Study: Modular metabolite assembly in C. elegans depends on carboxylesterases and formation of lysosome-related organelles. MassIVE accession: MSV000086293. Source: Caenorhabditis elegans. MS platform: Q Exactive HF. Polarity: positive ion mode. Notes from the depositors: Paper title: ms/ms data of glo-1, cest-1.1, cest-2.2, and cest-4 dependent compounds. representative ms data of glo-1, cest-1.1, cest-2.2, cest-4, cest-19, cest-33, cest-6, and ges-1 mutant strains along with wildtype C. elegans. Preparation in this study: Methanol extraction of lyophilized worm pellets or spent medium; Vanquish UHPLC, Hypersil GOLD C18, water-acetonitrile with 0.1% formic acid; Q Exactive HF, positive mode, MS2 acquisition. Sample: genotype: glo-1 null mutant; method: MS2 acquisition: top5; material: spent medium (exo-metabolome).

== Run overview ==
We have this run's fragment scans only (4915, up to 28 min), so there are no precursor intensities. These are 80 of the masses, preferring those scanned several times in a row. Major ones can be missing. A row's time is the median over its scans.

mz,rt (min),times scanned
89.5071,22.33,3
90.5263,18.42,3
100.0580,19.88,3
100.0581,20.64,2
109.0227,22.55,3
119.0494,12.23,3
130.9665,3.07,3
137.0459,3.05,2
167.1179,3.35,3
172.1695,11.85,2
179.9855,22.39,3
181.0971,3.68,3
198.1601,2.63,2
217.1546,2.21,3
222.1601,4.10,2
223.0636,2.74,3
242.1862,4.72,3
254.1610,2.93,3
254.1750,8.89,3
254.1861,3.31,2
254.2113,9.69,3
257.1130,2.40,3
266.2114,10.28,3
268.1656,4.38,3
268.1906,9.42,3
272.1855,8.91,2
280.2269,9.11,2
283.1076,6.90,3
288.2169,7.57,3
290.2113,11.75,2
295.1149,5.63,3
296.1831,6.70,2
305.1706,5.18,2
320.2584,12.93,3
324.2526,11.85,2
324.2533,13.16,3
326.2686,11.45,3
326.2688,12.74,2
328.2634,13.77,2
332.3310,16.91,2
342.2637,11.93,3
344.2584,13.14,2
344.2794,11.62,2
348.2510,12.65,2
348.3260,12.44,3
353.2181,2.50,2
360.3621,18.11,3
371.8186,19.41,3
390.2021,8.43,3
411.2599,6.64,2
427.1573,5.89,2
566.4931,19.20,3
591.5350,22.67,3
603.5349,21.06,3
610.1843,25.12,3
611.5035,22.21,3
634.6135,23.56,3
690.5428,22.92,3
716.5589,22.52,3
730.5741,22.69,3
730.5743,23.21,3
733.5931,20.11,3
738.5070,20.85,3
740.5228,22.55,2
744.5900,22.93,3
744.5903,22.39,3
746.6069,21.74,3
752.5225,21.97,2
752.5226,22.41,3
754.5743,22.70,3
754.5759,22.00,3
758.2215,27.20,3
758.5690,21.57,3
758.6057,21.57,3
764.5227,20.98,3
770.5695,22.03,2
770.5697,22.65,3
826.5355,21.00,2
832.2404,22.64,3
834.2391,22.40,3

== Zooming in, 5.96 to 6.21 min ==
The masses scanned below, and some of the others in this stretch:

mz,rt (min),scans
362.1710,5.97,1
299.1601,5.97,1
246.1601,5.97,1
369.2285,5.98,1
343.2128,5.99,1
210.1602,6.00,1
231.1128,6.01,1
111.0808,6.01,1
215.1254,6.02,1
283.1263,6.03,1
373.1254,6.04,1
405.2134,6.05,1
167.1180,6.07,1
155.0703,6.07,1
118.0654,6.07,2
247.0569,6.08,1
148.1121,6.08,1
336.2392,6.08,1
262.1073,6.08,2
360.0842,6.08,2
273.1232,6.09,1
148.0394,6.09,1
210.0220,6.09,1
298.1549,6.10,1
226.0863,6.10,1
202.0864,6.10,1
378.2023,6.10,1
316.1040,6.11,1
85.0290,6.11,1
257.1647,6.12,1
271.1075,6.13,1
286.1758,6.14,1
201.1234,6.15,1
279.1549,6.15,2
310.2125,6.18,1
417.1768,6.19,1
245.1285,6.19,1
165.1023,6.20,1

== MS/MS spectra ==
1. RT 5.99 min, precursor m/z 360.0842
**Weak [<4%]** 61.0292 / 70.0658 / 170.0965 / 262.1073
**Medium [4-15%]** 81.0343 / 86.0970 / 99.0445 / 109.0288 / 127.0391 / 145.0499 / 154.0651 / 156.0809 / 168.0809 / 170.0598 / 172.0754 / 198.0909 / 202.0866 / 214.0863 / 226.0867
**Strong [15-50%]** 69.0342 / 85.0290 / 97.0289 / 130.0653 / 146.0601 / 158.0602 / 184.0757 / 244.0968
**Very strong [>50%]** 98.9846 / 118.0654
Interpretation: Tentatively iglu#2, O=P(O)(O)OC1C(O)C(CO)OC(n2ccc3ccccc32)C1O or a related isomer (C14H18NO8P, [M+H]+).
Ranked candidates for C14H18NO8P [M+H]+:
  iglu#2, O=P(O)(O)OC1C(O)C(CO)OC(n2ccc3ccccc32)C1O 29%
  O=P(O)(O)OCC1OC(n2ccc3ccccc32)C(O)C(O)C1O (in silico) 3%
  something else 68%
Peak assignments:
  69.0342 = C4H5O+
  81.0343 = C5H5O+
  85.0290 = C4H5O2+
  86.0970 = C5H12N+
  97.0289 = C5H5O2+
  98.9846 = H4O4P+
  99.0445 = C5H7O2+
  109.0288 = C6H5O2+
  118.0654 = C8H8N+
  127.0391 = C6H7O3+
  130.0653 = C9H8N+
  145.0499 = C6H9O4+
  146.0601 = C9H8NO+
  154.0651 = C11H8N+
  156.0809 = C11H10N+
  158.0602 = C10H8NO+
  168.0809 = C12H10N+
  170.0598 = C11H8NO+
  172.0754 = C11H10NO+
  184.0757 = C12H10NO+
  202.0866 = C12H12NO2+
  214.0863 = C13H12NO2+

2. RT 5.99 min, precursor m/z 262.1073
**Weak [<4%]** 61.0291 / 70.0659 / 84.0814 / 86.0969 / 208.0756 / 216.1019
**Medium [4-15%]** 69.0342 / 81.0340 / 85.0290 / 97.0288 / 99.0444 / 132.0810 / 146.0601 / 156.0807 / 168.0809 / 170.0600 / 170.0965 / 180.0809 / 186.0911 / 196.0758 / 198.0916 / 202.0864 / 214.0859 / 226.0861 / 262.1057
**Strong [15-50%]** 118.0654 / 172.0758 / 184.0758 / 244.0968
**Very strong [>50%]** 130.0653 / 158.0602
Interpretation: The ion is C14H16NO4+. May be an in-source fragment.
Peak assignments:
  69.0342 = C4H5O+
  81.0340 = C5H5O+
  85.0290 = C4H5O2+
  97.0288 = C5H5O2+
  99.0444 = C5H7O2+
  118.0654 = C8H8N+
  130.0653 = C9H8N+
  132.0810 = C9H10N+
  146.0601 = C9H8NO+
  156.0807 = C11H10N+
  158.0602 = C10H8NO+
  168.0809 = C12H10N+
  170.0600 = C11H8NO+
  170.0965 = C12H12N+
  172.0758 = C11H10NO+
  180.0809 = C13H10N+
  184.0758 = C12H10NO+
  196.0758 = C13H10NO+
  198.0916 = C13H12NO+
  202.0864 = C12H12NO2+
  262.1057 = C14H16NO4+ (precursor)

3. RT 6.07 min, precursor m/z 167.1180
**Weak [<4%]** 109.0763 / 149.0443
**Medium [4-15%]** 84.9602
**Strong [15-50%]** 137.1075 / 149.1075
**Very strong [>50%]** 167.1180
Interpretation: The ion is C9H15N2O+.
Peak assignments:
  109.0763 = C6H9N2+
  137.1075 = C8H13N2+
  149.1075 = C9H13N2+
  167.1180 = C9H15N2O+ (precursor)

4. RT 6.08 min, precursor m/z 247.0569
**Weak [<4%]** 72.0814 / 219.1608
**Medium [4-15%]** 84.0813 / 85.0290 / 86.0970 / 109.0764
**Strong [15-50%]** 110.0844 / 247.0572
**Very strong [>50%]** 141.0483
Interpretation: Ranked ion formulas (unconfirmed): C9H15N2O2S2+ 0.62. The first would be C9H14N2O2S2 as [M+H]+. Under C9H15N2O2S2+: fragment formulas: 141.0483 C6H9N2S+, 109.0764 C6H9N2+, 86.0970 C5H12N+, 85.0290 C4H5O2+, 84.0813 C5H10N+.

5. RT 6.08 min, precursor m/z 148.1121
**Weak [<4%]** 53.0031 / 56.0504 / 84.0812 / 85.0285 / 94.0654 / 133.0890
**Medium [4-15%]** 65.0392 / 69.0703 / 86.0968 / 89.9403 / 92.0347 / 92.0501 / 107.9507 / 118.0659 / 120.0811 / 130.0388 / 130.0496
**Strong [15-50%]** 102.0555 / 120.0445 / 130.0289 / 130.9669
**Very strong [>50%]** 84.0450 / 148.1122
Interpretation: Tentative composition C10H14N+.

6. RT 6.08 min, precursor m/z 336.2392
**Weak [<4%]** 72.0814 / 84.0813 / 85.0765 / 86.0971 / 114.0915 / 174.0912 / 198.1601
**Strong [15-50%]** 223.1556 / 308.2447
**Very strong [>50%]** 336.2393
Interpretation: Ranked ion formulas (unconfirmed): C16H34NO6+ 0.33. Precursor loses CO to 308.2447. Fragments with one fitting formula: 114.0915 C6H12NO+, 86.0971 C5H12N+.

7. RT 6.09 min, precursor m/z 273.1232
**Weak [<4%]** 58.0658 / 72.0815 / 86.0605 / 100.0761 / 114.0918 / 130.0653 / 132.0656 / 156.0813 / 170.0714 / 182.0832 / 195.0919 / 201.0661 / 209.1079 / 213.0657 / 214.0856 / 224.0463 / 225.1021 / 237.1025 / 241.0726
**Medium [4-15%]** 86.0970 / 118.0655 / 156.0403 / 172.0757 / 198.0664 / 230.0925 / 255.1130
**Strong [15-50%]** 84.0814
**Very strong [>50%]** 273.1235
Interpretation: Tentative composition C15H17N2O3+.
Peak assignments:
  58.0658 = C3H8N+
  84.0814 = C5H10N+
  86.0970 = C5H12N+
  100.0761 = C5H10NO+
  118.0655 = C8H8N+
  132.0656 = C5H10NO3+
  172.0757 = C11H10NO+
  195.0919 = C13H11N2+
  201.0661 = C11H9N2O2+
  209.1079 = C14H13N2+
  237.1025 = C15H13N2O+
  255.1130 = C15H15N2O2+
  273.1235 = C15H17N2O3+ (precursor)

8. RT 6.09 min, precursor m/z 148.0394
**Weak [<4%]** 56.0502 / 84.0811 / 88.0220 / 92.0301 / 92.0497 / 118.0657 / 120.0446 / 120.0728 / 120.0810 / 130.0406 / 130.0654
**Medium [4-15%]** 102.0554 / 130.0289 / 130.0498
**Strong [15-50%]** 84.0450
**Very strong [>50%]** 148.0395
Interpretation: Tentative composition C8H6NO2+.

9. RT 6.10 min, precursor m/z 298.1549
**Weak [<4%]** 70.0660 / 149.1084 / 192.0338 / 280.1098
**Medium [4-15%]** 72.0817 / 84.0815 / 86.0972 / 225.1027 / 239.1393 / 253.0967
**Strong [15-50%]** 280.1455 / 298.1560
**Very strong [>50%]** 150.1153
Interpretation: C17H20N3O2+; most likely C17H19N3O2 as [M+H]+. No structure assigned.
Peak assignments:
  72.0817 = C4H10N+
  84.0815 = C5H10N+
  86.0972 = C5H12N+
  150.1153 = C9H14N2+•
  225.1027 = C14H13N2O+
  280.1455 = C17H18N3O+
  298.1560 = C17H20N3O2+ (precursor)

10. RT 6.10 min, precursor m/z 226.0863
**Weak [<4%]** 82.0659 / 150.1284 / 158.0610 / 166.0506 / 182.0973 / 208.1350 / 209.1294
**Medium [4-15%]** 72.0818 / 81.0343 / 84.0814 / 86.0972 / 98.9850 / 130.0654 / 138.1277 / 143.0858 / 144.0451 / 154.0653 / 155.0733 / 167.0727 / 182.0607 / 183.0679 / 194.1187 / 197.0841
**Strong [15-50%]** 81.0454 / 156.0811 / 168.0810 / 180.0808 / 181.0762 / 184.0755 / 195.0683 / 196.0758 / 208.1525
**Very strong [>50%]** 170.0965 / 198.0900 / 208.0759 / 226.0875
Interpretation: The ion is C14H12NO2+.
Peak assignments:
  81.0343 = C5H5O+
  130.0654 = C9H8N+
  143.0858 = C11H11+
  144.0451 = C9H6NO+
  154.0653 = C11H8N+
  155.0733 = C11H9N+•
  156.0811 = C11H10N+
  168.0810 = C12H10N+
  170.0965 = C12H12N+
  180.0808 = C13H10N+
  182.0607 = C12H8NO+
  183.0679 = C12H9NO+•
  195.0683 = C13H9NO+•
  196.0758 = C13H10NO+
  208.0759 = C14H10NO+
  226.0875 = C14H12NO2+ (precursor)

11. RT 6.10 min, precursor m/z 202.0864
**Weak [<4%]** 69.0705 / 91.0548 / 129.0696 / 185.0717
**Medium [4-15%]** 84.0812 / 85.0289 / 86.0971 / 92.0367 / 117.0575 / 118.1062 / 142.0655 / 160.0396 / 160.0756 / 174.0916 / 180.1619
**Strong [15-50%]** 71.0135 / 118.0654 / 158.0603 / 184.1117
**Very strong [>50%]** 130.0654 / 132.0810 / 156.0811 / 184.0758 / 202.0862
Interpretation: Level 4: C12H11NO2 | [M+H]+.
Peak assignments:
  71.0135 = C3H3O2+
  85.0289 = C4H5O2+
  117.0575 = C8H7N+•
  118.0654 = C8H8N+
  130.0654 = C9H8N+
  132.0810 = C9H10N+
  142.0655 = C10H8N+
  156.0811 = C11H10N+
  158.0603 = C10H8NO+
  160.0396 = C9H6NO2+
  160.0756 = C10H10NO+
  174.0916 = C11H12NO+
  184.0758 = C12H10NO+
  202.0862 = C12H12NO2+ (precursor)

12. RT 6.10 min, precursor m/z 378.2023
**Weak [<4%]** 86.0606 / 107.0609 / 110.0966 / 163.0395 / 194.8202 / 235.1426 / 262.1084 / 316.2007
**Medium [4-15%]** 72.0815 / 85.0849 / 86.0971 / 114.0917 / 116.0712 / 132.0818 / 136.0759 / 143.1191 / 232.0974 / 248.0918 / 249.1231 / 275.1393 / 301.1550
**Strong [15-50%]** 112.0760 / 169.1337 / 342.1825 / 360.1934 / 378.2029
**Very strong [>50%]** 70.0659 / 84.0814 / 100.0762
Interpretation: C19H28N3O5+; most likely C19H27N3O5 as [M+H]+. No structure assigned.
Peak assignments:
  70.0659 = C4H8N+
  72.0815 = C4H10N+
  84.0814 = C5H10N+
  86.0971 = C5H12N+
  100.0762 = C5H10NO+
  112.0760 = C6H10NO+
  114.0917 = C6H12NO+
  116.0712 = C5H10NO2+
  132.0818 = C9H10N+
  136.0759 = C8H10NO+
  143.1191 = C7H15N2O+
  169.1337 = C9H17N2O+
  232.0974 = C13H14NO3+
  275.1393 = C15H19N2O3+
  301.1550 = C17H21N2O3+
  342.1825 = C19H24N3O3+
  360.1934 = C19H26N3O4+
  378.2029 = C19H28N3O5+ (precursor)

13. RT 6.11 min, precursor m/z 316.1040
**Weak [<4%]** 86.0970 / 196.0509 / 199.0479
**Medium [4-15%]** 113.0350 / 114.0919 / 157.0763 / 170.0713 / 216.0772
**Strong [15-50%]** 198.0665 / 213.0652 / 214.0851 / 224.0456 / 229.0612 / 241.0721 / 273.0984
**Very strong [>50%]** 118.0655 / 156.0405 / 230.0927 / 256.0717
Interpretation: Tentative composition C14H14N5O4+.
Peak assignments:
  113.0350 = C4H5N2O2+
  118.0655 = C8H8N+
  156.0405 = C5H6N3O3+
  157.0763 = C10H9N2+
  170.0713 = C10H8N3+
  198.0665 = C11H8N3O+
  213.0652 = C10H7N5O+•
  214.0851 = C11H10N4O+•
  216.0772 = C11H10N3O2+
  229.0612 = C12H9N2O3+
  230.0927 = C12H12N3O2+
  241.0721 = C12H9N4O2+

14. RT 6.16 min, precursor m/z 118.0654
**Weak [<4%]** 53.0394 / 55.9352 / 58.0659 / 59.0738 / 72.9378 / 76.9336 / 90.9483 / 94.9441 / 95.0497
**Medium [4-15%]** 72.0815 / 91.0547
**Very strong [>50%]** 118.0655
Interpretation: The ion is C8H8N+.

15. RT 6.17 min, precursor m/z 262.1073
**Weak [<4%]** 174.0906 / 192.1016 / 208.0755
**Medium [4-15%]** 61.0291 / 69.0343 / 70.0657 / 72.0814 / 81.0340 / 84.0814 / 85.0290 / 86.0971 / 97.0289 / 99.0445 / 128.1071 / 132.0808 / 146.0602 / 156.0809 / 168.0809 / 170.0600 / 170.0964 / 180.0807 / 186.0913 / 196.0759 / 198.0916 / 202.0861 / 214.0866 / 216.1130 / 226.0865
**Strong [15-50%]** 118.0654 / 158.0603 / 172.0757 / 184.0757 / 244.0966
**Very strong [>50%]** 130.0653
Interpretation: The ion is C14H16NO4+.
Ranked candidates for C14H17NO5 [M+H-H2O]+:
  iglu#1, OCC1OC(n2ccc3ccccc32)C(O)C(O)C1O 19%
  2-(1H-indol-3-ylmethyl)oxane-2,3,4,5-tetrol, OC1COC(O)(Cc2c[nH]c3ccccc23)C(O)C1O 5%
  something else 76%
Peak assignments:
  61.0291 = C2H5O2+
  69.0343 = C4H5O+
  70.0657 = C4H8N+
  72.0814 = C4H10N+
  81.0340 = C5H5O+
  84.0814 = C5H10N+
  85.0290 = C4H5O2+
  97.0289 = C5H5O2+
  99.0445 = C5H7O2+
  118.0654 = C8H8N+
  130.0653 = C9H8N+
  132.0808 = C9H10N+
  146.0602 = C9H8NO+
  156.0809 = C11H10N+
  158.0603 = C10H8NO+
  168.0809 = C12H10N+
  170.0600 = C11H8NO+
  170.0964 = C12H12N+
  172.0757 = C11H10NO+
  180.0807 = C13H10N+
  184.0757 = C12H10NO+
  186.0913 = C12H12NO+
  196.0759 = C13H10NO+
  198.0916 = C13H12NO+
  214.0866 = C13H12NO2+
  226.0865 = C14H12NO2+

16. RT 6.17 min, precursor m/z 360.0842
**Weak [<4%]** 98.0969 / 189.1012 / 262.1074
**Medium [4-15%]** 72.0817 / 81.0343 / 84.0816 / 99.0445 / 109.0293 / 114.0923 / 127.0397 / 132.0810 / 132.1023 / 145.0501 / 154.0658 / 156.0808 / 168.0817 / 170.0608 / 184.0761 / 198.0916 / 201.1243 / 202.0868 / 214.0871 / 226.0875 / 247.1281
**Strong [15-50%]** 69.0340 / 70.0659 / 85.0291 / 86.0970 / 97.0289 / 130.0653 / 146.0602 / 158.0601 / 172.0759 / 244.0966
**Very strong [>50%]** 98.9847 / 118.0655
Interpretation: Tentatively iglu#2, O=P(O)(O)OC1C(O)C(CO)OC(n2ccc3ccccc32)C1O or a related isomer (C14H18NO8P, [M+H]+).
Ranked candidates for C14H18NO8P [M+H]+:
  iglu#2, O=P(O)(O)OC1C(O)C(CO)OC(n2ccc3ccccc32)C1O 28%
  O=P(O)(O)OCC1OC(n2ccc3ccccc32)C(O)C(O)C1O (in silico) 3%
  something else 69%
Peak assignments:
  69.0340 = C4H5O+
  70.0659 = C4H8N+
  72.0817 = C4H10N+
  81.0343 = C5H5O+
  84.0816 = C5H10N+
  85.0291 = C4H5O2+
  86.0970 = C5H12N+
  97.0289 = C5H5O2+
  98.9847 = H4O4P+
  99.0445 = C5H7O2+
  109.0293 = C6H5O2+
  114.0923 = C6H12NO+
  118.0655 = C8H8N+
  127.0397 = C6H7O3+
  130.0653 = C9H8N+
  132.0810 = C9H10N+
  132.1023 = C6H14NO2+
  145.0501 = C6H9O4+
  146.0602 = C9H8NO+
  154.0658 = C11H8N+
  156.0808 = C11H10N+
  158.0601 = C10H8NO+
  168.0817 = C12H10N+
  170.0608 = C11H8NO+
  172.0759 = C11H10NO+
  184.0761 = C12H10NO+
  198.0916 = C13H12NO+
  202.0868 = C12H12NO2+
  214.0871 = C13H12NO2+

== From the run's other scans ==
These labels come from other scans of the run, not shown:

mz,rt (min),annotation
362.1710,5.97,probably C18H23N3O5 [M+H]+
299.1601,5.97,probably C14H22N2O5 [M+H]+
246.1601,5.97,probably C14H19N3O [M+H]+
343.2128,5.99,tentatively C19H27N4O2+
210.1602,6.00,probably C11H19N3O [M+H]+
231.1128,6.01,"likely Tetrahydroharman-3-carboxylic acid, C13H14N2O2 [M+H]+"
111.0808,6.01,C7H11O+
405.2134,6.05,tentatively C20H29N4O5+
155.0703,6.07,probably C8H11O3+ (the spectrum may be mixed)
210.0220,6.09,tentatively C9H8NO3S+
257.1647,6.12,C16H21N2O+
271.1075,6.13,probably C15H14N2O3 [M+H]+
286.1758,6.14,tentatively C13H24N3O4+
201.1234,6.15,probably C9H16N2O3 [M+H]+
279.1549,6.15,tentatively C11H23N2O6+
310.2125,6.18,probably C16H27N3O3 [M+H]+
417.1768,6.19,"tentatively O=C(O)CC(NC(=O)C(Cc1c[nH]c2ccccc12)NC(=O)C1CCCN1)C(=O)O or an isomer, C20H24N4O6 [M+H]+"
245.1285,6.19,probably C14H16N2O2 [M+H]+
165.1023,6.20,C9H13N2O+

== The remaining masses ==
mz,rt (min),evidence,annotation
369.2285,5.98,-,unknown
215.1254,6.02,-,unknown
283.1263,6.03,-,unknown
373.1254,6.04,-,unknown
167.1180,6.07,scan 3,C9H15N2O+
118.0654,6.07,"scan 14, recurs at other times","probably C8H8N+ (perhaps background, or a peak's tail)"
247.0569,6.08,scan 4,unknown
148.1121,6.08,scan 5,tentatively C10H14N+
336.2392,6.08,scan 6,unknown
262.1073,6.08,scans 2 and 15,C14H16NO4+
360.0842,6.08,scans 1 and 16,"tentatively iglu#2 or an isomer, C14H18NO8P [M+H]+"
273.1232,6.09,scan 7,tentatively C15H17N2O3+
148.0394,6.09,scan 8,tentatively C8H6NO2+
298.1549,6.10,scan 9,probably C17H19N3O2 [M+H]+
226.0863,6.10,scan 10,C14H12NO2+
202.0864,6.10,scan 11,probably C12H11NO2 [M+H]+
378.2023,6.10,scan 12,probably C19H27N3O5 [M+H]+
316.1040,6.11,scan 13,tentatively C14H14N5O4+
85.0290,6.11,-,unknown